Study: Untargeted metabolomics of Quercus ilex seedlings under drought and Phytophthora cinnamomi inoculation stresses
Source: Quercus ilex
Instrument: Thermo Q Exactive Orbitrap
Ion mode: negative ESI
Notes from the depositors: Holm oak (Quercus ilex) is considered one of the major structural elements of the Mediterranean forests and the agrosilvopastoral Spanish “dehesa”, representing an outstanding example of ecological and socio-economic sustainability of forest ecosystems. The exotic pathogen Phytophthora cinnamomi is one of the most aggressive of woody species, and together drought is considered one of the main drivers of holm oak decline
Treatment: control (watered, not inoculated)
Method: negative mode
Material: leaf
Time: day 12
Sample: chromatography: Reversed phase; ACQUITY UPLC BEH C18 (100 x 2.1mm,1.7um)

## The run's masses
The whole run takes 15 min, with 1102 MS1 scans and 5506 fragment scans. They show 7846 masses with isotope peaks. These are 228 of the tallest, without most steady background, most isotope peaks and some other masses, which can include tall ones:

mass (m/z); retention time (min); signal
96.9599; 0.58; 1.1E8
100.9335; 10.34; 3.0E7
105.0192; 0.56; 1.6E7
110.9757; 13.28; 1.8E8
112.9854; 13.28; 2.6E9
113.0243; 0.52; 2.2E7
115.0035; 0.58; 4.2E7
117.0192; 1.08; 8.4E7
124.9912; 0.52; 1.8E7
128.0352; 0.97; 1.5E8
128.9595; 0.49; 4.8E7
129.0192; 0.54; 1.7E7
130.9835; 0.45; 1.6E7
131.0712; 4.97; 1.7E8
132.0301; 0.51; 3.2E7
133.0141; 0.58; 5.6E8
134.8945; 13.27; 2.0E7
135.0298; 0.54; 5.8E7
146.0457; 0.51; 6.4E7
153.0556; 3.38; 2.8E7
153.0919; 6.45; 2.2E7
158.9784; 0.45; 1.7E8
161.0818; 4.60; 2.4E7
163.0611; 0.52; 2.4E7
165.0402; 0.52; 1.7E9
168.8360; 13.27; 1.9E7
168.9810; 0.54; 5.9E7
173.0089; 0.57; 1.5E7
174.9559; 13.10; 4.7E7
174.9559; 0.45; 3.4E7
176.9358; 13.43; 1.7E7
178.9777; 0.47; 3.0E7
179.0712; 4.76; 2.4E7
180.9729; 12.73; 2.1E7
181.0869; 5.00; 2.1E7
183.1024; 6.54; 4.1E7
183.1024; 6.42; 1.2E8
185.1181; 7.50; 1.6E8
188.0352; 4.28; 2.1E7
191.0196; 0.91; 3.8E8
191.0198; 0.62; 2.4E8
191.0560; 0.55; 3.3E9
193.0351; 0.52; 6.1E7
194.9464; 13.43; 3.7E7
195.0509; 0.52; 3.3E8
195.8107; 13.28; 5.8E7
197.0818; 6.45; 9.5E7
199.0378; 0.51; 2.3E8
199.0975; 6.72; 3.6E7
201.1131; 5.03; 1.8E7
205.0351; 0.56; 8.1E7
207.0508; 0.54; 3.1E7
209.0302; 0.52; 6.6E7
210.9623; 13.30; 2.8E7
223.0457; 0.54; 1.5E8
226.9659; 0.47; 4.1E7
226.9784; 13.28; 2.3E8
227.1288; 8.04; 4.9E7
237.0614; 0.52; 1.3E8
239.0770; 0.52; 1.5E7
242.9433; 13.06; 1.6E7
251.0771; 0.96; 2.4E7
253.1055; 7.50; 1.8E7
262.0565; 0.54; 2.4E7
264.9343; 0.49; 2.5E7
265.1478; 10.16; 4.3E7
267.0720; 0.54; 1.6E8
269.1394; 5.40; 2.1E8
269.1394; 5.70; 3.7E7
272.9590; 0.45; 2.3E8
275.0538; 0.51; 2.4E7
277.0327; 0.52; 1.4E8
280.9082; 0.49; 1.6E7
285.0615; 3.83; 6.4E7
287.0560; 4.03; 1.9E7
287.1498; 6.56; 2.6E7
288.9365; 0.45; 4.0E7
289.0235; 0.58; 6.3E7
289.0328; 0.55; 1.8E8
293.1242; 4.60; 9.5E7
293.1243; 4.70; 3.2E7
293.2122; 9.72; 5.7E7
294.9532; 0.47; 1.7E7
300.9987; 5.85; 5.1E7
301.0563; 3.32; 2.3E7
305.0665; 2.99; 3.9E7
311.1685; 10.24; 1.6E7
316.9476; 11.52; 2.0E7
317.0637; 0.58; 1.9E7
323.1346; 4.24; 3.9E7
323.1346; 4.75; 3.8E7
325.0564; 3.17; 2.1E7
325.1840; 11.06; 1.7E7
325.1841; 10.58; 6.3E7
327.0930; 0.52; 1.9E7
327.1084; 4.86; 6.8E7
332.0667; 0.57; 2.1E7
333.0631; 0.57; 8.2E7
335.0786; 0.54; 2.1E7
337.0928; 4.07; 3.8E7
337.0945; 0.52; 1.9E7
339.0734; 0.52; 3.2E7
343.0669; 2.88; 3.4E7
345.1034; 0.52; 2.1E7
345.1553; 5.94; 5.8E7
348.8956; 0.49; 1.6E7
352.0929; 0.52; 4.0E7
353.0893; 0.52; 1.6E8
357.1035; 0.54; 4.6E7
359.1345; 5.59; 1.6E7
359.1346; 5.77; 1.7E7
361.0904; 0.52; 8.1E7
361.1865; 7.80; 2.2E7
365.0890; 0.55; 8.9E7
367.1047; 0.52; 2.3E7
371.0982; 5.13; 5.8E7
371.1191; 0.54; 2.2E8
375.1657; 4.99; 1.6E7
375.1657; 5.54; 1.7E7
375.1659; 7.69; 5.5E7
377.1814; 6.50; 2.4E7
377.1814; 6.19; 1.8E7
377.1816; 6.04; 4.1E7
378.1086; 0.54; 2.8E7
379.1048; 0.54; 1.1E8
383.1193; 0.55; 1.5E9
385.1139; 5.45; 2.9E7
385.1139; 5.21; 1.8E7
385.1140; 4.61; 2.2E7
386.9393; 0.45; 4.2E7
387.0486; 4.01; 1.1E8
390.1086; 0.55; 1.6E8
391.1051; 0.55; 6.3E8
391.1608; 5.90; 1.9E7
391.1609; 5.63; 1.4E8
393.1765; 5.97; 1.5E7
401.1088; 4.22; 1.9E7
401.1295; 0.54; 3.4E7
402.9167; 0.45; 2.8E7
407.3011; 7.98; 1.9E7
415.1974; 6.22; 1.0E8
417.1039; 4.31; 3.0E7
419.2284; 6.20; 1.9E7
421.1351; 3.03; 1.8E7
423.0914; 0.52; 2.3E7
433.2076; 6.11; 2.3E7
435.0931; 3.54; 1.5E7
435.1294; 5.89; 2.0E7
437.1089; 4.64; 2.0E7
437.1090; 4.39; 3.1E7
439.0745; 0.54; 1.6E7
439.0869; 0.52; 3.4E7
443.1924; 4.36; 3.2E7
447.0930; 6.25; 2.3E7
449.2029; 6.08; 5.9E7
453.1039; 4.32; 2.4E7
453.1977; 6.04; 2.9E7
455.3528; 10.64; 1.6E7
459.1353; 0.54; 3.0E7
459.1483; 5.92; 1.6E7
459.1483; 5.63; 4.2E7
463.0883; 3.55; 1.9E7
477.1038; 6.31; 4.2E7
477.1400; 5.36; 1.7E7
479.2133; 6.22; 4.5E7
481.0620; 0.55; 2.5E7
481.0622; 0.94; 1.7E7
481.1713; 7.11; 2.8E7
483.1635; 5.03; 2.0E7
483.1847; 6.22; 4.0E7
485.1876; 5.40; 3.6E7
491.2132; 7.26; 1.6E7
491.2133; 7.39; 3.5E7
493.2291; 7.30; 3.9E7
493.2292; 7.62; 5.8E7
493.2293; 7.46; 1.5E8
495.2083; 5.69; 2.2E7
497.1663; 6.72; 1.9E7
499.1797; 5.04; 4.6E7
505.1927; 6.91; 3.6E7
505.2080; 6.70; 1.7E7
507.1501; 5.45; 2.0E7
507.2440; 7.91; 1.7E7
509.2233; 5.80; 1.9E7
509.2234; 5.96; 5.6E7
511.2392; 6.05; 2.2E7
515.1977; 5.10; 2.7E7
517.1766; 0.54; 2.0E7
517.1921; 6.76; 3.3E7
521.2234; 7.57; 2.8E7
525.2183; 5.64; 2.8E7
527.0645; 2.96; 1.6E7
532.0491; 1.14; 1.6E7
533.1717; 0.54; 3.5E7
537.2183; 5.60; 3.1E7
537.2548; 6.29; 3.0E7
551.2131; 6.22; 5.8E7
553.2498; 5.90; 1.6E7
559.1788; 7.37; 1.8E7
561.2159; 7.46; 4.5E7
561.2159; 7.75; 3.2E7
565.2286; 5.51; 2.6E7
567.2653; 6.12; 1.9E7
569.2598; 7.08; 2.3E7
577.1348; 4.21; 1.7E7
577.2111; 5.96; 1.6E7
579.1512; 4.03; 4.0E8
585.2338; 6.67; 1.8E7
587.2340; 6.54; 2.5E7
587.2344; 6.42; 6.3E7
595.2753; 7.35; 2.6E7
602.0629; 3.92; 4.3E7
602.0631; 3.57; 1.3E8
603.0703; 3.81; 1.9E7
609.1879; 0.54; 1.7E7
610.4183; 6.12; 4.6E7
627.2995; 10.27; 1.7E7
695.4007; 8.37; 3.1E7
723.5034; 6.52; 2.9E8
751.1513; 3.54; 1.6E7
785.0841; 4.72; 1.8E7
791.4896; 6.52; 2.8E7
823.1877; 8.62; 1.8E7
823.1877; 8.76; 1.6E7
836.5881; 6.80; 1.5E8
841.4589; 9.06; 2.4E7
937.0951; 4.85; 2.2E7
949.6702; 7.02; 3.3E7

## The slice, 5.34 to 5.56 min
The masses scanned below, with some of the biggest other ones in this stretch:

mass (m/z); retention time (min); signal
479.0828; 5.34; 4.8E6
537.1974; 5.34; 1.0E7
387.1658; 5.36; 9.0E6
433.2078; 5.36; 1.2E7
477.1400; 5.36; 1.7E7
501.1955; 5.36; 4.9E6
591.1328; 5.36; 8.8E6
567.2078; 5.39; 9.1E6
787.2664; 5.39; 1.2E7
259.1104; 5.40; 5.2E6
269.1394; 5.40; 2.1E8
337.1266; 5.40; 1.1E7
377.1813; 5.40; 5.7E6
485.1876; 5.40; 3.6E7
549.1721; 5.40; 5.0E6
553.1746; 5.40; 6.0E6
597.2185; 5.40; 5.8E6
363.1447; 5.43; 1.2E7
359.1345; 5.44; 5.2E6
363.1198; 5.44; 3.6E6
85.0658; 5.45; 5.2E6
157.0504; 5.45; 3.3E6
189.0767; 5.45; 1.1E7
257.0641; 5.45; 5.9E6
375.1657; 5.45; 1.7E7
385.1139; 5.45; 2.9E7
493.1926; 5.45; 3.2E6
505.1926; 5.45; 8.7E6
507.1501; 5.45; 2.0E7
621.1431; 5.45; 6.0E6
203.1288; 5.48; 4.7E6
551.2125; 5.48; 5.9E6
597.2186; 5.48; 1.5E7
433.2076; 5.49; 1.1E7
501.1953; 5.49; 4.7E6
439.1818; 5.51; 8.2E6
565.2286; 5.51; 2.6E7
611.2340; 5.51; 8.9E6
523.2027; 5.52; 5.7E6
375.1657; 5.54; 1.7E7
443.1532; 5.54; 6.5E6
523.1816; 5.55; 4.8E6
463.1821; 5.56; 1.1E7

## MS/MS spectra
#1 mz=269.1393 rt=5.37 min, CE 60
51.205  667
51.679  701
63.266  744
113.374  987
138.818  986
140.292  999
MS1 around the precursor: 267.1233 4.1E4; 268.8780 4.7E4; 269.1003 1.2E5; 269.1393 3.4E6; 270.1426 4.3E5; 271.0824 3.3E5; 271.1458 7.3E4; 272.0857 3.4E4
Ion formula probably C14H21O5-. This scan alone may not settle the call. Some main peaks are unassigned, so the spectrum may be mixed.

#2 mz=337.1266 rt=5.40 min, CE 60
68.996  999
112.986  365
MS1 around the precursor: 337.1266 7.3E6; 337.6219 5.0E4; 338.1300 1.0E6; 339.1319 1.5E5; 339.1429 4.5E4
Elutes with scan 1, and the two masses fit one molecule, C13H20O3, as [M+HCOO]- there and [M+HCOO+HCOONa]- here. That would make the ion C15H22NaO7-.
Peak assignments: 112.986 = C2H2NaO4- | 68.996 = CH2NaO2-

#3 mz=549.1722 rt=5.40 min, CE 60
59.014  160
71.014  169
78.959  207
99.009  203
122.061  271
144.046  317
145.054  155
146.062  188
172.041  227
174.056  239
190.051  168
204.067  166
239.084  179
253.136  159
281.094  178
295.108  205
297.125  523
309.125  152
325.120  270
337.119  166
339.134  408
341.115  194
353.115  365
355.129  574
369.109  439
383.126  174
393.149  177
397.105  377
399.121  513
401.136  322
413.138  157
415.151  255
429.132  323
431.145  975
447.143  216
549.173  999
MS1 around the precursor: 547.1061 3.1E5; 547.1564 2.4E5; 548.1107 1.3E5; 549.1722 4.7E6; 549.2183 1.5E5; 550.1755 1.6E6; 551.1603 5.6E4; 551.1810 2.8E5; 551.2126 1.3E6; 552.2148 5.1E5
Mass differences fit C6H12O6 to 369.109. Low-mass fragments fit 122.061 C7H8NO-, 99.009 C4H3O3-, 71.014 C3H3O2-, 59.014 C2H3O2-.

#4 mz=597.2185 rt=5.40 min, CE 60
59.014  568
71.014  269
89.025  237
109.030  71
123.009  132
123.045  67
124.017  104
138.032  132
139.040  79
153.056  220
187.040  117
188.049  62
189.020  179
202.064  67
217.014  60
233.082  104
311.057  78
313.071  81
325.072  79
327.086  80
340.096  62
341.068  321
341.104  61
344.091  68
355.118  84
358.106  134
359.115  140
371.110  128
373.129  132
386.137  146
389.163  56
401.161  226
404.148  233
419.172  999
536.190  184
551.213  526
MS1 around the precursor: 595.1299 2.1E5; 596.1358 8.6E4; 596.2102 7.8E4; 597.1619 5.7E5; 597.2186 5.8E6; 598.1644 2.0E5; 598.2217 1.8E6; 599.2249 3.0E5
The ion is C28H37O14-. (p = 1.00). Class: Lignan glycosides.
Peak assignments: 551.213 = C27H35O12- | 536.190 = C26H32O12-• | 419.172 = C22H27O8- | 404.148 = C21H24O8-• | 401.161 = C22H25O7- | 386.137 = C21H22O7-• | 373.129 = C20H21O7- | 359.115 = C19H19O7- | 358.106 = C19H18O7-• | 355.118 = C20H19O6- | 325.072 = C18H13O6- | 313.071 = C17H13O6- | 233.082 = C13H13O4- | 187.040 = C11H7O3- | 153.056 = C8H9O3- | 139.040 = C7H7O3- | 138.032 = C7H6O3-• | 124.017 = C6H4O3-• | 123.045 = C7H7O2- | 109.030 = C6H5O2- | 89.025 = C3H5O3- | 71.014 = C3H3O2- | 59.014 = C2H3O2-

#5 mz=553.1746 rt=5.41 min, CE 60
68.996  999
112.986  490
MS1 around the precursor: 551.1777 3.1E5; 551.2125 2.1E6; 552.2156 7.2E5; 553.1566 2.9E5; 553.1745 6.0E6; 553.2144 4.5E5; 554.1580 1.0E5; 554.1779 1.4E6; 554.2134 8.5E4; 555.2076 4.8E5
The ion is C20H32F3O14-. Another ion of the same compound would help confirm this. (p = 0.97).
Peak assignments: 112.986 = C2F3O2- | 68.996 = CF3-

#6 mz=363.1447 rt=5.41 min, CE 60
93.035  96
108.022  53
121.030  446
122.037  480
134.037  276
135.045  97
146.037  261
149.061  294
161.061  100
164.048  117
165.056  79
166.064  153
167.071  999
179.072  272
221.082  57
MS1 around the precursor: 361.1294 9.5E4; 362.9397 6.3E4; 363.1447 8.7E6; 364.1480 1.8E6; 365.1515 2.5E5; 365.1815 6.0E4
[M-H]- of C19H24O7, probably COc1cc(C(O)C(CO)Oc2ccc(CCCO)cc2O)ccc1O. (p = 0.72).
Peak assignments: 221.082 = C12H13O4- | 179.072 = C10H11O3- | 167.071 = C9H11O3- (piece *Oc1ccc(CCCO)cc1O) | 166.064 = C9H10O3-• | 165.056 = C9H9O3- (piece *Oc1ccc(CCCO)cc1O) | 164.048 = C9H8O3-• | 161.061 = C10H9O2- | 149.061 = C9H9O2- (piece *c1ccc(CCCO)cc1O) | 146.037 = C9H6O2-• | 135.045 = C8H7O2- | 134.037 = C8H6O2-• | 122.037 = C7H6O2-• | 121.030 = C7H5O2- (piece *c1ccc(O)c(OC)c1) | 93.035 = C6H5O-
Chance of each structure for C19H24O7 [M-H]-: 72% COc1cc(C(O)C(CO)Oc2ccc(CCCO)cc2O)ccc1O | 28% not listed

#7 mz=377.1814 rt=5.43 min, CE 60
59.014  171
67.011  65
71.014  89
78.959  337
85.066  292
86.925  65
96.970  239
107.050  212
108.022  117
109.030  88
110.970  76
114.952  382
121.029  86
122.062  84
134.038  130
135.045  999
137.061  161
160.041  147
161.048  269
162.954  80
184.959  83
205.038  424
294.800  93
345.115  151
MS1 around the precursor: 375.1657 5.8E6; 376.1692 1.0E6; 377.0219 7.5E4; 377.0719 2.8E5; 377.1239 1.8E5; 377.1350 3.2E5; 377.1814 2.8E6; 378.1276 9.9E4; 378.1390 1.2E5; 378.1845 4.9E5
Ion formula probably C17H29O9-. (p = 0.60).
Peak assignments: 137.061 = C8H9O2- | 135.045 = C8H7O2- | 134.038 = C8H6O2-• | 121.029 = C7H5O2- | 109.030 = C6H5O2- | 108.022 = C6H4O2-• | 107.050 = C7H7O- | 85.066 = C5H9O- | 71.014 = C3H3O2- | 59.014 = C2H3O2-

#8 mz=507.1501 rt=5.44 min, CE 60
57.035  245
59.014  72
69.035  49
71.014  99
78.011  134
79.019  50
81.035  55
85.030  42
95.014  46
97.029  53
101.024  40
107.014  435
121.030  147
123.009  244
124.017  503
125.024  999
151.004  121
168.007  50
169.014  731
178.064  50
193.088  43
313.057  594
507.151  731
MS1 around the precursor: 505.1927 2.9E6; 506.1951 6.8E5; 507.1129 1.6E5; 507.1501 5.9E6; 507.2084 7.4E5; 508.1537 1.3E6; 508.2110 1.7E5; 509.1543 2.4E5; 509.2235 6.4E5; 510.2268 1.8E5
The ion is C24H27O12-. (p = 0.99). Class: Organooxygen compounds.
Peak assignments: 507.151 = precursor | 313.057 = C13H13O9- | 193.088 = C11H13O3- | 169.014 = C7H5O5- | 125.024 = C6H5O3- | 124.017 = C6H4O3-• | 121.030 = C7H5O2- | 101.024 = C4H5O3- | 97.029 = C5H5O2- | 95.014 = C5H3O2- | 85.030 = C4H5O2- | 81.035 = C5H5O- | 79.019 = C5H3O- | 71.014 = C3H3O2- | 69.035 = C4H5O- | 59.014 = C2H3O2- | 57.035 = C3H5O-

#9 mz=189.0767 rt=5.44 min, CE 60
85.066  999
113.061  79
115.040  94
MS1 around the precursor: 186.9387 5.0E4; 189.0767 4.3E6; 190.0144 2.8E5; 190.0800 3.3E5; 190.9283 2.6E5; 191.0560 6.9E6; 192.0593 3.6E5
Likely formula C8H14O5 ([M-H]-, ion C8H13O5-). (p = 0.99).
Peak assignments: 115.040 = C5H7O3- | 113.061 = C6H9O2- | 85.066 = C5H9O-
Chance of each structure for C8H14O5 [M-H]-: 26% 3-hydroxy-3-methoxycarbonyl-4-methylpentanoic acid, COC(=O)C(O)(CC(=O)O)C(C)C | 4% COC(=O)CC(O)(C(=O)O)C(C)C (in silico) | 3% CCCC(O)(CC(=O)O)C(=O)OC (in silico) | 67% not listed

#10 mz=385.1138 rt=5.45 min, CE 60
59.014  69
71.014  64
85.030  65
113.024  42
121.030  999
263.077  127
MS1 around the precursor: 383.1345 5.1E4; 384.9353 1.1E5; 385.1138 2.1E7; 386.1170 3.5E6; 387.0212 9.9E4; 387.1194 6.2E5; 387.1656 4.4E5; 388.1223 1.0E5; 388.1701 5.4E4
[M-H]- of C17H22O10; a weak lead is COC1C(C(=O)O)OC(OCC(O)COC(=O)c2ccccc2)C(O)C1O or something close to it. (p = 0.52). Class: Organooxygen compounds.
Peak assignments: 263.077 = C10H15O8- | 121.030 = C7H5O2- | 113.024 = C5H5O3- | 85.030 = C4H5O2- | 71.014 = C3H3O2- | 59.014 = C2H3O2-

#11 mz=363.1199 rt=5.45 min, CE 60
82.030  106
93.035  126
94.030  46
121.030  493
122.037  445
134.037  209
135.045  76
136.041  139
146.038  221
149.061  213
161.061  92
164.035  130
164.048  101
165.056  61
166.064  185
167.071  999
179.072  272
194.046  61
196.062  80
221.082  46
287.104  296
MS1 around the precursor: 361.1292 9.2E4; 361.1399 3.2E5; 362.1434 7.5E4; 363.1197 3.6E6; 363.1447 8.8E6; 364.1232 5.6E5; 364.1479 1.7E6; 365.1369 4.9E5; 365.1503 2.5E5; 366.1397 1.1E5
Likely formula C17H20N2O7 ([M-H]-, ion C17H19N2O7-). This scan alone may not settle the call. (p = 0.87) The spectrum may be mixed.
Peak assignments: 287.104 = C15H15N2O4- | 221.082 = C12H13O4- | 196.062 = C9H10NO4- | 194.046 = C9H8NO4- | 179.072 = C10H11O3- | 167.071 = C9H11O3- | 166.064 = C9H10O3-• | 165.056 = C9H9O3- | 164.048 = C9H8O3-• | 164.035 = C8H6NO3- | 161.061 = C10H9O2- | 149.061 = C9H9O2- | 146.038 = C9H6O2-• | 136.041 = C7H6NO2- | 135.045 = C8H7O2- | 134.037 = C8H6O2-• | 122.037 = C7H6O2-• | 121.030 = C7H5O2- | 94.030 = C5H4NO- | 93.035 = C6H5O- | 82.030 = C4H4NO-

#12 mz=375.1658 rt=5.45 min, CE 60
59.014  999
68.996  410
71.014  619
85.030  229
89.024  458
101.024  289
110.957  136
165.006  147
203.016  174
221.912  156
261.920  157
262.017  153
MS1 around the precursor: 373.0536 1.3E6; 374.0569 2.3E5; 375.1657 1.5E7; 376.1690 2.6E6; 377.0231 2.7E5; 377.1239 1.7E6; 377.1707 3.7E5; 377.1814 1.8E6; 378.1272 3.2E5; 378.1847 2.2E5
The ion is C17H27O9-. (p = 1.00).
Peak assignments: 101.024 = C4H5O3- | 89.024 = C3H5O3- | 85.030 = C4H5O2- | 71.014 = C3H3O2- | 59.014 = C2H3O2-

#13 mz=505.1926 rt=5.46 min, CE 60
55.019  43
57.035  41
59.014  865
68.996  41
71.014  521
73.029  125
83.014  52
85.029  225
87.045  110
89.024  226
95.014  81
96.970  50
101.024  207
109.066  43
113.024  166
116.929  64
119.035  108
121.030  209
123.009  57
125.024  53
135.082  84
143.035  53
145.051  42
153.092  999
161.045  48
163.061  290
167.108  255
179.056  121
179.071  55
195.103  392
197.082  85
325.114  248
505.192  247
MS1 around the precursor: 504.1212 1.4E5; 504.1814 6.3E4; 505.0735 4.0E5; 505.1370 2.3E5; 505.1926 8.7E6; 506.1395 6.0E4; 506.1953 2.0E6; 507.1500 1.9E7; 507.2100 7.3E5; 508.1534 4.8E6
The ion is C22H33O13-. (p = 1.00).
Peak assignments: 505.192 = precursor | 325.114 = C12H21O10- | 197.082 = C10H13O4- | 195.103 = C11H15O3- | 179.071 = C10H11O3- | 179.056 = C6H11O6- | 167.108 = C10H15O2- | 163.061 = C6H11O5- | 161.045 = C6H9O5- | 153.092 = C9H13O2- | 145.051 = C6H9O4- | 143.035 = C6H7O4- | 135.082 = C9H11O- | 125.024 = C6H5O3- | 121.030 = C7H5O2- | 119.035 = C4H7O4- | 113.024 = C5H5O3- | 109.066 = C7H9O- | 101.024 = C4H5O3- | 95.014 = C5H3O2- | 89.024 = C3H5O3- | 87.045 = C4H7O2- | 85.029 = C4H5O2- | 83.014 = C4H3O2- | 73.029 = C3H5O2- | 71.014 = C3H3O2- | 59.014 = C2H3O2- | 57.035 = C3H5O- | 55.019 = C3H3O-

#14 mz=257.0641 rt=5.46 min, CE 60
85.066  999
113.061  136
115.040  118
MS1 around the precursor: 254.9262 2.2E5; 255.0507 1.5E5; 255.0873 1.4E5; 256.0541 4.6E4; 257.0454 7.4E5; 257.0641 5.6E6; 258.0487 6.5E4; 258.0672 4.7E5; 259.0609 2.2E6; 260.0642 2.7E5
Comes out with scan 9, and the two masses fit one molecule, C8H14O5, as [M-H]- there and [M-H+HCOONa]- here. The ion is then C9H14NaO7-.
Peak assignments: 115.040 = C5H7O3- | 113.061 = C6H9O2- | 85.066 = C5H9O-

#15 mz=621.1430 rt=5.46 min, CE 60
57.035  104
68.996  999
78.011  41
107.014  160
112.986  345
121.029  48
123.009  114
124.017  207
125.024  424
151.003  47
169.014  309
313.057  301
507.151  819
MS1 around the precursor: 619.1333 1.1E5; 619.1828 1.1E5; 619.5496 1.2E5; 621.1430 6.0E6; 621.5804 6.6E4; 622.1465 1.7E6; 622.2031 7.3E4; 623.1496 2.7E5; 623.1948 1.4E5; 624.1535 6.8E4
The ion is C26H28F3O14-. Another ion of the same compound would help confirm this. (p = 0.97).
Peak assignments: 169.014 = C7H5O5- | 125.024 = C6H5O3- | 124.017 = C6H4O3-• | 121.029 = C7H5O2- | 112.986 = C2F3O2- | 68.996 = CF3- | 57.035 = C3H5O-

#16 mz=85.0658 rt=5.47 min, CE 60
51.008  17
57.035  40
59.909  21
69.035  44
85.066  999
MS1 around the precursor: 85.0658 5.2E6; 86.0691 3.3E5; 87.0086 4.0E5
Comes out with scan 9, whose fragments include this mass, so it may be a piece broken off in the ion source. Without that clue: Likely formula C5H10O ([M-H]-, ion C5H9O-). (p = 0.91).
Peak assignments: 85.066 = precursor | 69.035 = C4H5O- | 57.035 = C3H5O-
Chance of each structure for C5H10O [M-H]-: 36% PRENOL, CC(C)=CCO | 8% 2-methylbutanal, CCC(C)C=O | 4% 1-Penten-3-ol, C=CC(O)CC | 52% not listed

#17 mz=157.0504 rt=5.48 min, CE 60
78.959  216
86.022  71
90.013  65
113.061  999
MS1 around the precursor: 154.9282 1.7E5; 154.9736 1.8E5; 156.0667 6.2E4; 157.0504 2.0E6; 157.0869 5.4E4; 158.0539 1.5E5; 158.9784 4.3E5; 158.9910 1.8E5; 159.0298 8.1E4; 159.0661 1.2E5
Likely formula C7H10O4 ([M-H]-, ion C7H9O4-). (p = 0.89).
Peak assignments: 113.061 = C6H9O2-
Chance of each structure for C7H10O4 [M-H]-: 6% 4-oxo-3-propan-2-yloxetane-2-carboxylic acid, CC(C)C1C(=O)OC1C(=O)O | 4% 3,5-dimethyl-2-oxooxolane-3-carboxylic acid, CC1CC(C)(C(=O)O)C(=O)O1 | 90% not listed

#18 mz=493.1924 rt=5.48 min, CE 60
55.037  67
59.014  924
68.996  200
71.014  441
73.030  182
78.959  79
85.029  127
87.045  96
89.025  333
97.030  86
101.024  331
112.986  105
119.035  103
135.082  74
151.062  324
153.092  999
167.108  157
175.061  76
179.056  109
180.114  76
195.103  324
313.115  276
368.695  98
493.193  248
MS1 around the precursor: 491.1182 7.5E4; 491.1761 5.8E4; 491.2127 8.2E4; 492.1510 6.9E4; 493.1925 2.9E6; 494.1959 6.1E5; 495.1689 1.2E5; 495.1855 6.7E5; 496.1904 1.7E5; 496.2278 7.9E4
Ion formula probably C21H33O13-. (p = 0.89).
Peak assignments: 493.193 = precursor | 313.115 = C11H21O10- | 195.103 = C11H15O3- | 179.056 = C6H11O6- | 175.061 = C7H11O5- | 167.108 = C10H15O2- | 153.092 = C9H13O2- | 151.062 = C5H11O5- | 135.082 = C9H11O- | 119.035 = C4H7O4- | 101.024 = C4H5O3- | 97.030 = C5H5O2- | 89.025 = C3H5O3- | 87.045 = C4H7O2- | 85.029 = C4H5O2- | 73.030 = C3H5O2- | 71.014 = C3H3O2- | 59.014 = C2H3O2-

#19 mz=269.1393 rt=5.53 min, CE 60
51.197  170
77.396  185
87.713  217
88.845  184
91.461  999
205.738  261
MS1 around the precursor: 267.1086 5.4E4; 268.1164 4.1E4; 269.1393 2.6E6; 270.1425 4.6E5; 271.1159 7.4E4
The ion is C14H21O5-. This scan alone may not settle the call. Some main peaks are unassigned, so the spectrum may be mixed.

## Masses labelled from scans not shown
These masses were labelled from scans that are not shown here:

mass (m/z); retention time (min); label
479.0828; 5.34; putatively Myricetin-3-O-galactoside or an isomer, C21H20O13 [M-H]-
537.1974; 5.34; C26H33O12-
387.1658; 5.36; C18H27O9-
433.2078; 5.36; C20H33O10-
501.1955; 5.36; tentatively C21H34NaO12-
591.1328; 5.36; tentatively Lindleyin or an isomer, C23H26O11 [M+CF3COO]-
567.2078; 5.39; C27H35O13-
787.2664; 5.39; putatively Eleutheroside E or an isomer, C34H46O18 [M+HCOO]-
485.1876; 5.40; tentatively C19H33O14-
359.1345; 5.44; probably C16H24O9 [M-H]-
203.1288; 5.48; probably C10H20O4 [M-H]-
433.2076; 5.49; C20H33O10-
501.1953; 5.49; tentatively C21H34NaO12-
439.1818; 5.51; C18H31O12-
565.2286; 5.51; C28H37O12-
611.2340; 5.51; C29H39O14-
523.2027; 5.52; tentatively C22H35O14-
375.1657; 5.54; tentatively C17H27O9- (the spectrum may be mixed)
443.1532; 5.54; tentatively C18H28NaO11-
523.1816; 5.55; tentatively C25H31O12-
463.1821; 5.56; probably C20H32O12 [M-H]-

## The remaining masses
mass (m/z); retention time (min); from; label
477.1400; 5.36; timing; probably [M-H]- of the molecule that gives 591.1328 (tentatively Lindleyin or an isomer)
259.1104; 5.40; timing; probably [M+Cl]- of the molecule that gives 269.1394 (tentatively C13H20O3)
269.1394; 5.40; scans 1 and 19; tentatively C14H21O5- (the spectrum may be mixed), which with 259.1104 and 337.1266 fits [M+HCOO]- of C13H20O3
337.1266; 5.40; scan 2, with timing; probably [M+HCOO+HCOONa]- of the molecule that gives 269.1394 (tentatively C13H20O3)
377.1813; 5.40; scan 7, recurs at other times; tentatively C17H29O9- (perhaps background, or a peak's tail)
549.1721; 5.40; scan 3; unknown
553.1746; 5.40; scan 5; probably C20H32F3O14-
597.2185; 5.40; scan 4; C28H37O14-
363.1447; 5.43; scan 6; likely COc1cc(C(O)C(CO)Oc2ccc(CCCO)cc2O)ccc1O, C19H24O7 [M-H]-
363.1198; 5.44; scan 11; probably C17H20N2O7 [M-H]- (the spectrum may be mixed)
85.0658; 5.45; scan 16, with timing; C5H9O-, probably an in-source fragment of the molecule that gives 189.0767 (C8H14O5)
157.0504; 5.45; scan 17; probably C7H10O4 [M-H]-
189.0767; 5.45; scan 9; probably C8H14O5 [M-H]-
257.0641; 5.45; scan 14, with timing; probably [M-H+HCOONa]- of the molecule that gives 189.0767 (C8H14O5)
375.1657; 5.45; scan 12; C17H27O9-
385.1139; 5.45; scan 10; tentatively COC1C(C(=O)O)OC(OCC(O)COC(=O)c2ccccc2)C(O)C1O or an isomer, C17H22O10 [M-H]-
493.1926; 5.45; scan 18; tentatively C21H33O13-
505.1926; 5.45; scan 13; C22H33O13-
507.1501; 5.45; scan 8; C24H27O12-
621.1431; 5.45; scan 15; probably C26H28F3O14-
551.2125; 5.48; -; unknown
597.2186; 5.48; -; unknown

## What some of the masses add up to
- At 5.36 min, 2 masses probably come from one molecule, tentatively Lindleyin or an isomer (C23H26O11): 591.1328 [M+CF3COO]- and 477.1400 [M-H]-.
- At 5.40 min, 3 masses probably come from one molecule, C13H20O3: 269.1394 [M+HCOO]-, 259.1104 [M+Cl]- and 337.1266 [M+HCOO+HCOONa]-.
- At 5.45 min, 3 masses probably come from one molecule, C8H14O5: 189.0767 [M-H]-, 257.0641 [M-H+HCOONa]- and 85.0658 fragment.